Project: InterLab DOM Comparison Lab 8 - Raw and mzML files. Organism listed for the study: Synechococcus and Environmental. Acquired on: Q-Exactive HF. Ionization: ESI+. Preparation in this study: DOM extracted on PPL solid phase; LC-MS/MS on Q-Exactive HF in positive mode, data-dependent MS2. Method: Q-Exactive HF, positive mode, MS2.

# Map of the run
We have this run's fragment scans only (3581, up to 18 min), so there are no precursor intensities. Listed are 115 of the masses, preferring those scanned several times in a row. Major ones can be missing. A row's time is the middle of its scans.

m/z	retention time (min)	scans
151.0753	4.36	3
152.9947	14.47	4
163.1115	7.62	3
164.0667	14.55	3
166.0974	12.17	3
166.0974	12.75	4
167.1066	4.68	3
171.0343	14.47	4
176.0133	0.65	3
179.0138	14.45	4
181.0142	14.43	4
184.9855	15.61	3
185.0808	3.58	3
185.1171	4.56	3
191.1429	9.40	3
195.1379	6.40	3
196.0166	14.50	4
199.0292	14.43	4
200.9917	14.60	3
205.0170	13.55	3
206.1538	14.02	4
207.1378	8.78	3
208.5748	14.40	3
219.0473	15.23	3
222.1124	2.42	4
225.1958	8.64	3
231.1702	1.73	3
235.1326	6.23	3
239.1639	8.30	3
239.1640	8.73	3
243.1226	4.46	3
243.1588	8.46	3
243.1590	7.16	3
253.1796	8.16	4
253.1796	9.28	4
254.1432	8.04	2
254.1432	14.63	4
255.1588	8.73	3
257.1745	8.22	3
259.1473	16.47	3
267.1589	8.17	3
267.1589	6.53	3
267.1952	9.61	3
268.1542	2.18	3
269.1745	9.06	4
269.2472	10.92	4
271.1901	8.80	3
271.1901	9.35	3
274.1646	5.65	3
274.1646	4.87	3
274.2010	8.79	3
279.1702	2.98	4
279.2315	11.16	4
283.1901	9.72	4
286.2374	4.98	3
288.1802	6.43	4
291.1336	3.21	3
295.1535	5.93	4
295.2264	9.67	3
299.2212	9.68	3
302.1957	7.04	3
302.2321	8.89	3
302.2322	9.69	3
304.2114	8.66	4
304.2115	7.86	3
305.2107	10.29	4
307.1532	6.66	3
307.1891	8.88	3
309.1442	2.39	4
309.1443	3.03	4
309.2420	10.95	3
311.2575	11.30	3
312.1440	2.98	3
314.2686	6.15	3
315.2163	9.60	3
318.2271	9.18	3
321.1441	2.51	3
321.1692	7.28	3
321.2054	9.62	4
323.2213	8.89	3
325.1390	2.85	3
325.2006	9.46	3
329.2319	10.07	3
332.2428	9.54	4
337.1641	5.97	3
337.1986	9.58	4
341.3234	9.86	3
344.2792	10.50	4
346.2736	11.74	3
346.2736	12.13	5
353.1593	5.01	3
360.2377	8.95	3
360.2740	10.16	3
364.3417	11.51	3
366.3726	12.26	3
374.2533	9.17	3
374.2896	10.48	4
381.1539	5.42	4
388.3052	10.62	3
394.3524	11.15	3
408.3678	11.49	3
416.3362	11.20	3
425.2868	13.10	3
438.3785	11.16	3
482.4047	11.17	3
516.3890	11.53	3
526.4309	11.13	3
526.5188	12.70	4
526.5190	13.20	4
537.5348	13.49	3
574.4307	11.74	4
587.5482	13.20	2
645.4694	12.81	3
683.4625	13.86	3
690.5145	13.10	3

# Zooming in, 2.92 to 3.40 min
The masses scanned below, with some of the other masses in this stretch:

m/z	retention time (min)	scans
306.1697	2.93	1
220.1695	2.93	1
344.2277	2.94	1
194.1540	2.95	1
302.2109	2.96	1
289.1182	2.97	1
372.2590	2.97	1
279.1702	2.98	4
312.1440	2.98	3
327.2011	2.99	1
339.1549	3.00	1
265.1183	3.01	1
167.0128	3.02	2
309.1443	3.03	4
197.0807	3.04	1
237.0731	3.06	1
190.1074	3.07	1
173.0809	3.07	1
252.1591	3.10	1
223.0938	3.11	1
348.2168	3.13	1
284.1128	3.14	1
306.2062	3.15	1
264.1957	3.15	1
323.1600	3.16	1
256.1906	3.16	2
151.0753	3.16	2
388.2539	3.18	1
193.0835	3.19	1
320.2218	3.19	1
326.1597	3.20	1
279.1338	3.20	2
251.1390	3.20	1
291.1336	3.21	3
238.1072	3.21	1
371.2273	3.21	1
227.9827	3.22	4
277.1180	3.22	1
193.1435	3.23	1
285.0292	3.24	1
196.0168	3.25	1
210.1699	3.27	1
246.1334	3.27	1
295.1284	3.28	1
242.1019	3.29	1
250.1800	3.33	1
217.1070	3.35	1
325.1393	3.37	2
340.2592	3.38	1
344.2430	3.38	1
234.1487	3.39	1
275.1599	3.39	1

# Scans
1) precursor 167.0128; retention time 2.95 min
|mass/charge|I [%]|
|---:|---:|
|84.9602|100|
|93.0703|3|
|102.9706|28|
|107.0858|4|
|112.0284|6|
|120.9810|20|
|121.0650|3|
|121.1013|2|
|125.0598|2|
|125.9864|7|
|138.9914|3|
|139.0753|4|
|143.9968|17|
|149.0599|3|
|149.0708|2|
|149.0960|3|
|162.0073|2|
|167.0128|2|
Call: Likely inorganic or metal-containing ion. Estimated probability 0.80.

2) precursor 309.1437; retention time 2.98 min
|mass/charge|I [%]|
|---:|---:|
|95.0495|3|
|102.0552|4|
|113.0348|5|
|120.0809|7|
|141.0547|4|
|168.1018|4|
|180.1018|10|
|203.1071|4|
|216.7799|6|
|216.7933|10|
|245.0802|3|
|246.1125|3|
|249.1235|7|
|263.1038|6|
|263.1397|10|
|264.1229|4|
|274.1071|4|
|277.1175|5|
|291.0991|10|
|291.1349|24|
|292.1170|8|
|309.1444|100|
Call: Ion formula probably C15H21N2O5+. Estimated probability 0.83.
Peak formulas, by exact mass:
- m/z 95.0495 C6H7O+
- m/z 102.0552 C4H8NO2+
- m/z 113.0348 C4H5N2O2+
- m/z 120.0809 C8H10N+
- m/z 141.0547 C7H9O3+
- m/z 168.1018 C9H14NO2+
- m/z 180.1018 C10H14NO2+
- m/z 203.1071 C13H15O2+
- m/z 246.1125 C14H16NO3+ loss of CH5NO2
- m/z 249.1235 C13H17N2O3+ loss of C2H4O2
- m/z 263.1038 C13H15N2O4+ loss of C2H6O
- m/z 263.1397 C14H19N2O3+ loss of CH2O2
- m/z 264.1229 C14H18NO4+ loss of CH3NO
- m/z 274.1071 C15H16NO4+ loss of H2O + NH3
- m/z 291.1349 C15H19N2O4+ loss of H2O
- m/z 309.1444 precursor

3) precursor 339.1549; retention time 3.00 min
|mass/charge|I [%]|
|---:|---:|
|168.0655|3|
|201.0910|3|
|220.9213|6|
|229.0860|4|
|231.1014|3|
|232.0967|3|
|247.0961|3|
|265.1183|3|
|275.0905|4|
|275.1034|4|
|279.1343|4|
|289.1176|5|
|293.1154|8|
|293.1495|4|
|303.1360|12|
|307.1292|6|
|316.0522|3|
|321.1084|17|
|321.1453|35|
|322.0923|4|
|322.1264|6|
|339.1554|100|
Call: Composition C16H23N2O6+; not identified further.

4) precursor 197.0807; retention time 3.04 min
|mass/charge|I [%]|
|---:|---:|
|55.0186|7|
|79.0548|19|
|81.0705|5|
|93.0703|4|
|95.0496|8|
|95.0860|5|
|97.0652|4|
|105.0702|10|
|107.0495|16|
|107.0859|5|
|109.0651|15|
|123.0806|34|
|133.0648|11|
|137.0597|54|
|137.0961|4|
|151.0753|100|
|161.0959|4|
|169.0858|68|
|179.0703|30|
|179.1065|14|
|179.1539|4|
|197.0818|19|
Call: Composition C10H13O4+; not identified further. Estimated probability 1.00.
Peak formulas, by exact mass:
- m/z 55.0186 C3H3O+
- m/z 79.0548 C6H7+
- m/z 81.0705 C6H9+
- m/z 93.0703 C7H9+
- m/z 95.0496 C6H7O+
- m/z 95.0860 C7H11+
- m/z 105.0702 C8H9+ loss of C2H4O4
- m/z 107.0495 C7H7O+ loss of C3H6O3
- m/z 107.0859 C8H11+ loss of C2H2O4
- m/z 109.0651 C7H9O+ loss of C3H4O3
- m/z 123.0806 C8H11O+ loss of C2H2O3
- m/z 133.0648 C9H9O+ loss of CH2O2 + H2O
- m/z 137.0597 C8H9O2+ loss of C2H4O2
- m/z 151.0753 C9H11O2+ loss of CH2O2
- m/z 169.0858 C9H13O3+ loss of CO
- m/z 179.0703 C10H11O3+ loss of H2O
- m/z 197.0818 precursor

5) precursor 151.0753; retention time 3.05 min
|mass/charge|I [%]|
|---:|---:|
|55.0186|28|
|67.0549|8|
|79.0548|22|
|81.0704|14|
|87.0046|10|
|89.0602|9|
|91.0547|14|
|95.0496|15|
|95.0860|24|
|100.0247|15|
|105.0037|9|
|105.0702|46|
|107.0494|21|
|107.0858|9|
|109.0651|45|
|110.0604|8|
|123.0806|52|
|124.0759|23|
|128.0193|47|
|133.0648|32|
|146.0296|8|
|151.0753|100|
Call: Composition C9H11O2+; not identified further. Estimated probability 1.00.
Peak formulas, by exact mass:
- m/z 55.0186 C3H3O+ loss of C6H8O
- m/z 67.0549 C5H7+ loss of C4H4O2
- m/z 79.0548 C6H7+ loss of C3H4O2
- m/z 81.0704 C6H9+ loss of C3H2O2
- m/z 91.0547 C7H7+ loss of C2H4O2
- m/z 95.0496 C6H7O+ loss of C3H4O
- m/z 95.0860 C7H11+ loss of C2O2
- m/z 105.0702 C8H9+ loss of CH2O2
- m/z 107.0494 C7H7O+ loss of C2H4O
- m/z 107.0858 C8H11+ loss of CO2
- m/z 109.0651 C7H9O+ loss of C2H2O
- m/z 123.0806 C8H11O+ loss of CO
- m/z 133.0648 C9H9O+ loss of H2O
- m/z 151.0753 precursor

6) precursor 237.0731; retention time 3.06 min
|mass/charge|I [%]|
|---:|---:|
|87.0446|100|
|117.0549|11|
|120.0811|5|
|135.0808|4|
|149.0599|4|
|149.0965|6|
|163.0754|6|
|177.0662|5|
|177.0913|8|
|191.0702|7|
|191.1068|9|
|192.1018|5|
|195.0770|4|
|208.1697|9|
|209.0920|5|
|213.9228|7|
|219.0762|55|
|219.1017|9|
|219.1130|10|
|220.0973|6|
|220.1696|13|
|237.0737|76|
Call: Ion formula probably C10H14NaO5+. This ion alone may not settle the call. Estimated probability 0.80.
Peak formulas, by exact mass:
- m/z 87.0446 C4H7O2+
- m/z 117.0549 C5H9O3+
- m/z 135.0808 C9H11O+
- m/z 149.0599 C9H9O2+
- m/z 163.0754 C10H11O2+
- m/z 237.0737 precursor

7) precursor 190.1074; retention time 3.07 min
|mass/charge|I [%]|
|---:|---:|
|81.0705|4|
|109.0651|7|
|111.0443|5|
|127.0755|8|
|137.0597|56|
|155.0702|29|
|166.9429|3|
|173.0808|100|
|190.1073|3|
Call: Composition C8H16NO4+; not identified further. Estimated probability 1.00.
Peak formulas, by exact mass:
- m/z 81.0705 C6H9+
- m/z 109.0651 C7H9O+
- m/z 111.0443 C6H7O2+
- m/z 127.0755 C7H11O2+ loss of CH5NO2
- m/z 137.0597 C8H9O2+ loss of 2 H2O + NH3
- m/z 155.0702 C8H11O3+ loss of H2O + NH3
- m/z 173.0808 C8H13O4+ loss of NH3
- m/z 190.1073 precursor

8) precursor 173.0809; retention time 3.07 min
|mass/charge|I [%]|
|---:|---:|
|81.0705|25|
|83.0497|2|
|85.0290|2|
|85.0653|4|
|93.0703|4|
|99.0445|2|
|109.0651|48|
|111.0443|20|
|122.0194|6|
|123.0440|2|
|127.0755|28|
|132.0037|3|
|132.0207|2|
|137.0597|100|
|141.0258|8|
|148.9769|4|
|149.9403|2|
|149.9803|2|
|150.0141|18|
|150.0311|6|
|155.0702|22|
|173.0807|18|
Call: Composition C8H13O4+; not identified further. Estimated probability 1.00.
Peak formulas, by exact mass:
- m/z 81.0705 C6H9+ loss of C2H4O4
- m/z 85.0653 C5H9O+ loss of C3H4O3
- m/z 109.0651 C7H9O+ loss of CH2O2 + H2O
- m/z 111.0443 C6H7O2+ loss of C2H6O2
- m/z 127.0755 C7H11O2+ loss of CH2O2
- m/z 137.0597 C8H9O2+ loss of 2 H2O
- m/z 155.0702 C8H11O3+ loss of H2O
- m/z 173.0807 precursor

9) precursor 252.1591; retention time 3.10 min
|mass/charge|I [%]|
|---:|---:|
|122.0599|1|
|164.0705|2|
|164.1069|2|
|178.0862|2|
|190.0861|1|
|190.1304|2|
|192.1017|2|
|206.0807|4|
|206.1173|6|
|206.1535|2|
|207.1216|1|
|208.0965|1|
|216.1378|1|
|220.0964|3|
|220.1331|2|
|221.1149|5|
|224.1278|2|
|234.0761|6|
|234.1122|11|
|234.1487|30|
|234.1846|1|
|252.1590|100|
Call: Composition C14H22NO3+; not identified further. Estimated probability 0.98.
Peak formulas, by exact mass:
- m/z 122.0599 C7H8NO+
- m/z 164.0705 C9H10NO2+ loss of C5H12O
- m/z 164.1069 C10H14NO+ loss of C4H8O2
- m/z 178.0862 C10H12NO2+ loss of C4H10O
- m/z 190.0861 C11H12NO2+
- m/z 192.1017 C11H14NO2+ loss of C3H8O
- m/z 206.1173 C12H16NO2+ loss of C2H6O
- m/z 206.1535 C13H20NO+ loss of CH2O2
- m/z 208.0965 C11H14NO3+ loss of C3H8
- m/z 216.1378 C14H18NO+ loss of 2 H2O
- m/z 220.1331 C13H18NO2+ loss of CH4O
- m/z 224.1278 C12H18NO3+ loss of C2H4
- m/z 234.1487 C14H20NO2+ loss of H2O
- m/z 252.1590 precursor

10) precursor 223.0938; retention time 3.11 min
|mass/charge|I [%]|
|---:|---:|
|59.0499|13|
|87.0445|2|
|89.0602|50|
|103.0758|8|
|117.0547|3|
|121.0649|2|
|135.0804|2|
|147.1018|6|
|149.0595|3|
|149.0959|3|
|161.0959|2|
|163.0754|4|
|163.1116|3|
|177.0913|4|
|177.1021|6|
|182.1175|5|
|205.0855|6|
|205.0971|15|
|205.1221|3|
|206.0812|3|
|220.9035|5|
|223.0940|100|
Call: C10H16NaO4+; most likely C10H16O4 as [M+Na]+. No structure assigned. This ion alone may not settle the call. Estimated probability 0.92.
Peak formulas, by exact mass:
- m/z 59.0499 C3H7O+
- m/z 87.0445 C4H7O2+
- m/z 89.0602 C4H9O2+
- m/z 103.0758 C5H11O2+
- m/z 117.0547 C5H9O3+
- m/z 121.0649 C8H9O+
- m/z 135.0804 C9H11O+
- m/z 147.1018 C7H15O3+ loss of C3HNaO
- m/z 149.0595 C9H9O2+
- m/z 149.0959 C10H13O+
- m/z 163.0754 C10H11O2+
- m/z 223.0940 precursor

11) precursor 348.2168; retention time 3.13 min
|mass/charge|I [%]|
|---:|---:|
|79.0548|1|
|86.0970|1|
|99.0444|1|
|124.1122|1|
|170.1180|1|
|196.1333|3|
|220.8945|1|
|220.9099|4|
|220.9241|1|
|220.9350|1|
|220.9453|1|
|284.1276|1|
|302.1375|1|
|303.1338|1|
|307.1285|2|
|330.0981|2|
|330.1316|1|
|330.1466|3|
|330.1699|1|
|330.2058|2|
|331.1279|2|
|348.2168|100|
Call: Ion formula probably C20H30NO4+.

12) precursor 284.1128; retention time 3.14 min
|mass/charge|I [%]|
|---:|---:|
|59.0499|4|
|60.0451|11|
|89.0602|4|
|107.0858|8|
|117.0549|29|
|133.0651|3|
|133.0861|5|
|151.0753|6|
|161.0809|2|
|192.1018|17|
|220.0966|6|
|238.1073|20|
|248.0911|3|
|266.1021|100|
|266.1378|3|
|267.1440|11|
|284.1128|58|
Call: C13H18NO6+; most likely C13H17NO6 as [M+H]+. No structure assigned. Estimated probability 0.93.
Peak formulas, by exact mass:
- m/z 59.0499 C3H7O+
- m/z 60.0451 C2H6NO+
- m/z 89.0602 C4H9O2+
- m/z 107.0858 C8H11+
- m/z 117.0549 C5H9O3+
- m/z 133.0861 C6H13O3+
- m/z 151.0753 C9H11O2+
- m/z 192.1018 C11H14NO2+ loss of C2H4O4
- m/z 220.0966 C12H14NO3+ loss of CH2O2 + H2O
- m/z 238.1073 C12H16NO4+ loss of CH2O2
- m/z 266.1021 C13H16NO5+ loss of H2O
- m/z 284.1128 precursor

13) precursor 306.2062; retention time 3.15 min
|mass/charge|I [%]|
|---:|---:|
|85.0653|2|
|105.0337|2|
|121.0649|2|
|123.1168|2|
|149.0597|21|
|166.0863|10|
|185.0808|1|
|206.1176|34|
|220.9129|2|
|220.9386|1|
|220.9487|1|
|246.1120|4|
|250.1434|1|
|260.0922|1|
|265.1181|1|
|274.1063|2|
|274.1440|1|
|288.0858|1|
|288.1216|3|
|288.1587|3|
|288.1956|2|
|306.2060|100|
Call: C18H28NO3+; most likely C18H27NO3 as [M+H]+. No structure assigned. Estimated probability 0.94.
Chance of each structure for C18H27NO3 [M+H]+:
- 0.13 CC1(C)CC(O)CC(C)(C)N1CCOC(=O)c1ccccc1 (in silico)
- 0.87 not listed
Peak formulas, by exact mass:
- m/z 85.0653 C5H9O+
- m/z 105.0337 C7H5O+
- m/z 121.0649 C8H9O+
- m/z 123.1168 C9H15+
- m/z 149.0597 C9H9O2+
- m/z 166.0863 C9H12NO2+
- m/z 206.1176 C12H16NO2+
- m/z 288.1956 C18H26NO2+ loss of H2O
- m/z 306.2060 precursor

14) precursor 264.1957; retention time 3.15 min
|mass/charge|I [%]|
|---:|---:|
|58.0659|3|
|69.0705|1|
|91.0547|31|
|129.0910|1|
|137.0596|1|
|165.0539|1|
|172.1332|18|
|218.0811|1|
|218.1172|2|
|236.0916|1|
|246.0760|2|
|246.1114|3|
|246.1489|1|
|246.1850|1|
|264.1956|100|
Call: C16H26NO2+; most likely C16H26NO2 as [M]+. No structure assigned. Estimated probability 0.90.
Chance of each structure:
- 0.21 COC(=O)CCCCC[N+](C)(C)Cc1ccccc1 as [M]+ (in silico)
- 0.09 methyl 6-[benzyl(ethyl)amino]hexanoate, CCN(CCCCCC(=O)OC)Cc1ccccc1 as [M+H]+
- 0.70 not listed
Peak formulas, by exact mass:
- m/z 58.0659 C3H8N+
- m/z 91.0547 C7H7+
- m/z 129.0910 C7H13O2+
- m/z 172.1332 C9H18NO2+ loss of C7H8
- m/z 246.1850 C16H24NO+ loss of H2O
- m/z 264.1956 precursor

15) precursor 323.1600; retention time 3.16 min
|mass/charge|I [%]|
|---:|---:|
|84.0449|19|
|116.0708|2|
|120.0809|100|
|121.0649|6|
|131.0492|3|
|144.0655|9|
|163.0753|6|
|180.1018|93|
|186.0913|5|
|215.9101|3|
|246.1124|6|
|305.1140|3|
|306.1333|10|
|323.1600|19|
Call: Composition C16H23N2O5+; not identified further. Estimated probability 1.00. Likely class: Carboxylic acids and derivatives.
Peak formulas, by exact mass:
- m/z 84.0449 C4H6NO+
- m/z 120.0809 C8H10N+
- m/z 121.0649 C8H9O+
- m/z 144.0655 C6H10NO3+
- m/z 163.0753 C10H11O2+
- m/z 180.1018 C10H14NO2+
- m/z 186.0913 C12H12NO+
- m/z 246.1124 C14H16NO3+ loss of C2H7NO2
- m/z 306.1333 C16H20NO5+ loss of NH3
- m/z 323.1600 precursor

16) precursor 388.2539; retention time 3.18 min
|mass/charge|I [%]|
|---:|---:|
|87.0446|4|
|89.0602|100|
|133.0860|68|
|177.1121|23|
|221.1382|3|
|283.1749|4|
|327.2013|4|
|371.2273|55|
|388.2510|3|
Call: [M+NH4]+ of C16H34O9: Octaethylene glycol, OCCOCCOCCOCCOCCOCCOCCOCCO. Estimated probability 0.92.
Chance of each structure for C16H34O9 [M+NH4]+:
- 0.92 Octaethylene glycol, OCCOCCOCCOCCOCCOCCOCCOCCO
- 0.08 not listed
Peak formulas, by exact mass:
- m/z 89.0602 C4H9O2+
- m/z 133.0860 C6H13O3+
- m/z 177.1121 C8H17O4+
- m/z 283.1749 C12H27O7+
- m/z 371.2273 C16H35O9+ loss of NH3
- m/z 388.2510 precursor

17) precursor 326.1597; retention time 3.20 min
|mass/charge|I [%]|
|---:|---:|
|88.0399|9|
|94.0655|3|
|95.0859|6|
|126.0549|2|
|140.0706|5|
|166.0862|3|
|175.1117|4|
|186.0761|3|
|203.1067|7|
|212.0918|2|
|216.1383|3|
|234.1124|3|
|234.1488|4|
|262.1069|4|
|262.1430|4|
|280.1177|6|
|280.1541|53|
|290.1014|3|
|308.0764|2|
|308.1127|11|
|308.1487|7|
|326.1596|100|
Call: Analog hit: 3-Pyrrolidineacetic acid, 2-carboxy-4-[(1Z,3E,5R)-5-carboxy-1-methyl-1,3-hexadien-1-yl]-, (2S,3S,4S)- | CC(=CC=CC(C)C(=O)O)C1CNC(C(=O)O)C1CC(=O)O | [M+H]+ | delta +14.0157 | +CH2. Likely C16H23NO6, observed as [M+H]+. The formula is firmer than the structure.
Peak formulas, by exact mass:
- m/z 88.0399 C3H6NO2+
- m/z 94.0655 C6H8N+
- m/z 95.0859 C7H11+
- m/z 126.0549 C6H8NO2+
- m/z 140.0706 C7H10NO2+
- m/z 166.0862 C9H12NO2+
- m/z 175.1117 C12H15O+
- m/z 186.0761 C8H12NO4+
- m/z 203.1067 C13H15O2+
- m/z 212.0918 C10H14NO4+
- m/z 216.1383 C14H18NO+
- m/z 234.1488 C14H20NO2+ loss of C2H4O4
- m/z 280.1541 C15H22NO4+ loss of CH2O2
- m/z 326.1596 precursor

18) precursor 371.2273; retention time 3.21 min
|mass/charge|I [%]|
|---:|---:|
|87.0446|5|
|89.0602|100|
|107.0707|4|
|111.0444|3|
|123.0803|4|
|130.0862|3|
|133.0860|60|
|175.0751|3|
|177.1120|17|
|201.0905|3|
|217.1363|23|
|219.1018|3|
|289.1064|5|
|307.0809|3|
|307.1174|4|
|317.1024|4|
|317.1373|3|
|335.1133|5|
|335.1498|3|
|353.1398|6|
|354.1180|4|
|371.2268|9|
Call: Appears at about the same time as scan 16, and the two masses fit one molecule, C16H34O9, as [M+NH4]+ there and [M+H]+ here. Likely Octaethylene glycol, OCCOCCOCCOCCOCCOCCOCCOCCO (C16H34O9, [M+H]+). Estimated probability 0.87. Likely class: Organooxygen compounds.
Chance of each structure for C16H34O9 [M+H]+:
- 0.87 Octaethylene glycol, OCCOCCOCCOCCOCCOCCOCCOCCO
- 0.13 not listed
Peak formulas, by exact mass:
- m/z 87.0446 C4H7O2+
- m/z 89.0602 C4H9O2+
- m/z 133.0860 C6H13O3+
- m/z 177.1120 C8H17O4+
- m/z 371.2268 precursor

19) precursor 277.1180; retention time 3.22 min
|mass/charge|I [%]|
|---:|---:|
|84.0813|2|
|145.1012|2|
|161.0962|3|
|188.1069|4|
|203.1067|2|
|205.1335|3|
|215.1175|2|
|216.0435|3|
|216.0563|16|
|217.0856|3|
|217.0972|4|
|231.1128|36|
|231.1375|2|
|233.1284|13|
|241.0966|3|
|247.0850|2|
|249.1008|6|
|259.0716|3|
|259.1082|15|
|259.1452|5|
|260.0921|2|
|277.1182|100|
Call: Composition C14H17N2O4+; not identified further. Estimated probability 0.99.
Peak formulas, by exact mass:
- m/z 84.0813 C5H10N+
- m/z 145.1012 C11H13+
- m/z 161.0962 C11H13O+
- m/z 188.1069 C12H14NO+ loss of C2H3NO3
- m/z 203.1067 C13H15O2+ loss of CH2N2O2
- m/z 205.1335 C12H17N2O+ loss of C2O3
- m/z 215.1175 C13H15N2O+ loss of CH2O3
- m/z 217.0856 C13H13O3+ loss of CH4N2O
- m/z 217.0972 C12H13N2O2+ loss of C2H4O2
- m/z 231.1128 C13H15N2O2+ loss of CH2O2
- m/z 233.1284 C13H17N2O2+ loss of CO2
- m/z 241.0966 C14H13N2O2+ loss of 2 H2O
- m/z 249.1008 C13H15NO4+•
- m/z 259.1082 C14H15N2O3+ loss of H2O
- m/z 260.0921 C14H14NO4+ loss of NH3
- m/z 277.1182 precursor

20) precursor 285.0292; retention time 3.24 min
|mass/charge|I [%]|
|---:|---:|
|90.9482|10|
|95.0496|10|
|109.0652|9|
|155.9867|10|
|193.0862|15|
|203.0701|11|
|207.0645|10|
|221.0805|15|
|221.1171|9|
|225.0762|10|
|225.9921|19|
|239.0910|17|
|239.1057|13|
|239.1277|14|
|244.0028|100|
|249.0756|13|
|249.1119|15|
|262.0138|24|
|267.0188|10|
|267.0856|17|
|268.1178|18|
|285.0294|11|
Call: Neutral losses: H2O to 267.0188, C5H7NO3 to 155.9867. Fragments with one fitting formula: 109.0652 C7H9O+, 95.0496 C6H7O+.

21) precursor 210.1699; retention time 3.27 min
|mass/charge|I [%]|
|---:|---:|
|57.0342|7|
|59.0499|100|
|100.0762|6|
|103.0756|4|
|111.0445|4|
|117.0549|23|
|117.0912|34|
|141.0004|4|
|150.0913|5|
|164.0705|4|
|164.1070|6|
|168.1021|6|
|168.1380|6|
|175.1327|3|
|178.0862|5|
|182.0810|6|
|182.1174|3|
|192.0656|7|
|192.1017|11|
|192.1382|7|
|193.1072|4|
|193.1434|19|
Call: C9H24NO4+; most likely C9H20O4 as [M+NH4]+. No structure assigned. Estimated probability 0.96.
Peak formulas, by exact mass:
- m/z 57.0342 C3H5O+
- m/z 59.0499 C3H7O+
- m/z 117.0912 C6H13O2+
- m/z 193.1434 C9H21O4+ loss of NH3

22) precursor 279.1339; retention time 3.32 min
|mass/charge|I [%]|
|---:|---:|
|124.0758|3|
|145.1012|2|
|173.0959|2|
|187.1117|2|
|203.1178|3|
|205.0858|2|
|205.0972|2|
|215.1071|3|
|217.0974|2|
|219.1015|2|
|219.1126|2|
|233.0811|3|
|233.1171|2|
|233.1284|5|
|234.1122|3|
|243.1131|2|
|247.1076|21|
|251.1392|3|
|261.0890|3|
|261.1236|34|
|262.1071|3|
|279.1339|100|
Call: Ion formula probably C14H19N2O4+. Estimated probability 0.90.
Peak formulas, by exact mass:
- m/z 124.0758 C7H10NO+
- m/z 145.1012 C11H13+
- m/z 173.0959 C12H13O+
- m/z 187.1117 C13H15O+ loss of CH4N2O3
- m/z 203.1178 C12H15N2O+ loss of C2H4O3
- m/z 205.0858 C12H13O3+ loss of C2H6N2O
- m/z 205.0972 C11H13N2O2+ loss of C3H6O2
- m/z 217.0974 C12H13N2O2+ loss of C2H6O2
- m/z 219.1015 C13H15O3+ loss of CH4N2O
- m/z 219.1126 C12H15N2O2+ loss of C2H4O2
- m/z 233.0811 C13H13O4+ loss of CH6N2
- m/z 233.1284 C13H17N2O2+ loss of CH2O2
- m/z 234.1122 C13H16NO3+ loss of CH3NO
- m/z 243.1131 C14H15N2O2+ loss of 2 H2O
- m/z 247.1076 C13H15N2O3+ loss of CH4O
- m/z 251.1392 C13H19N2O3+ loss of CO
- m/z 261.1236 C14H17N2O3+ loss of H2O
- m/z 262.1071 C14H16NO4+ loss of NH3
- m/z 279.1339 precursor

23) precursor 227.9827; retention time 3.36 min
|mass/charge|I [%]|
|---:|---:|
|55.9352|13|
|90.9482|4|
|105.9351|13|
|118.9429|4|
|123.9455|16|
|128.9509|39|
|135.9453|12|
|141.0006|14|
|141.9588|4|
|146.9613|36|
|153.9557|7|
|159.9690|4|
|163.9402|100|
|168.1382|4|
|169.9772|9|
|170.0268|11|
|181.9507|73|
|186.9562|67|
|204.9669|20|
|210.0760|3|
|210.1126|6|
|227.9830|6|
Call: Likely inorganic or metal-containing ion. Estimated probability 0.80.

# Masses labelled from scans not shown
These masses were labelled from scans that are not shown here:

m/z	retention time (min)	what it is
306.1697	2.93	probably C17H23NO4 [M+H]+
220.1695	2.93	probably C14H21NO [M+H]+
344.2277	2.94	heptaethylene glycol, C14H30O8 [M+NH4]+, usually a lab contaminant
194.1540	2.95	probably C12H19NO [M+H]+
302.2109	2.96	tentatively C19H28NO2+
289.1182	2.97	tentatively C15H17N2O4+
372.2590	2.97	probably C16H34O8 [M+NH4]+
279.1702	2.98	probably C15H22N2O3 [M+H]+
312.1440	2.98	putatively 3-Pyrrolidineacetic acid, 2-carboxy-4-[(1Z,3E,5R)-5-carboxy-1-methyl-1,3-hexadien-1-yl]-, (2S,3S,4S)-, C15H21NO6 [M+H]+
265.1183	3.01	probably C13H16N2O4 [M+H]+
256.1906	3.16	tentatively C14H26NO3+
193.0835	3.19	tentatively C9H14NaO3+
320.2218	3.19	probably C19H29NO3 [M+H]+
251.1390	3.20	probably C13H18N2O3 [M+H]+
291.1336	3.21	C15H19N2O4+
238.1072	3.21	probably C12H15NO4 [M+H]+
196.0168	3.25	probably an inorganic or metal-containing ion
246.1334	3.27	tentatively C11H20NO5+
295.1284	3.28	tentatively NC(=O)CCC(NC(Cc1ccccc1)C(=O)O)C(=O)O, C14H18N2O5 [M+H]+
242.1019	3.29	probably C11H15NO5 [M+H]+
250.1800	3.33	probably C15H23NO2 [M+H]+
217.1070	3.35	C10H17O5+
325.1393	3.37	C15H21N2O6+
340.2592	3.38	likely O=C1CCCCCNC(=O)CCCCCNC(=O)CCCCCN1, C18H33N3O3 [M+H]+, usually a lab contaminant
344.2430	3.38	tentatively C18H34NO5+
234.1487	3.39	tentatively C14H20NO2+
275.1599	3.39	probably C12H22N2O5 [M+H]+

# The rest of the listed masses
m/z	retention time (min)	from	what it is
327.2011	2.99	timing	probably [M+H]+ of the molecule that gives 344.2277 (heptaethylene glycol), usually a lab contaminant
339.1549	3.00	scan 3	probably C16H23N2O6+
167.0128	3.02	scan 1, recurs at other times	probably an inorganic or metal-containing ion (perhaps background, or a peak's tail)
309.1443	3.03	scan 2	tentatively C15H21N2O5+
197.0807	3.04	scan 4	C10H13O4+
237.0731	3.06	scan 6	tentatively C10H14NaO5+
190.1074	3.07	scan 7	C8H16NO4+
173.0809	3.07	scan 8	C8H13O4+
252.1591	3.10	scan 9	C14H22NO3+
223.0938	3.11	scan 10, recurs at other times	probably C10H16O4 [M+Na]+ (perhaps background, or a peak's tail)
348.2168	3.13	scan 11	tentatively C20H30NO4+
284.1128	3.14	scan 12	probably C13H17NO6 [M+H]+
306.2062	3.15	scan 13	probably C18H27NO3 [M+H]+
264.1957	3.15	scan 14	probably C16H26NO2 [M]+
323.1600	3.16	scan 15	C16H23N2O5+
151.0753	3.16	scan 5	C9H11O2+
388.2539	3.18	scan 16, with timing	probably [M+NH4]+ of the molecule that gives 371.2273 (likely Octaethylene glycol), usually a lab contaminant
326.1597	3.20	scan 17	probably C16H23NO6 [M+H]+
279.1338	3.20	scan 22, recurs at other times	tentatively C14H19N2O4+ (perhaps background, or a peak's tail)
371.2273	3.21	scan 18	likely Octaethylene glycol, C16H34O9 [M+H]+, usually a lab contaminant
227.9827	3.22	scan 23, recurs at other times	probably an inorganic or metal-containing ion (perhaps background, or a peak's tail)
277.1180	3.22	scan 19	C14H17N2O4+
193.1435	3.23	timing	probably [M+H]+ of the molecule that gives 210.1699 (C9H20O4)
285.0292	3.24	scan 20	unassigned
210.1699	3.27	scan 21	probably C9H20O4 [M+NH4]+

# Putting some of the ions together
- At 2.94 min, 2 masses probably come from one molecule, heptaethylene glycol (C14H30O8), usually a lab contaminant: 344.2277 [M+NH4]+ and 327.2011 [M+H]+.
- At 3.21 min, 2 masses probably come from one molecule, likely Octaethylene glycol (C16H34O9), usually a lab contaminant: 371.2273 [M+H]+ and 388.2539 [M+NH4]+.
- At 3.27 min, 2 masses probably come from one molecule, C9H20O4: 210.1699 [M+NH4]+ and 193.1435 [M+H]+.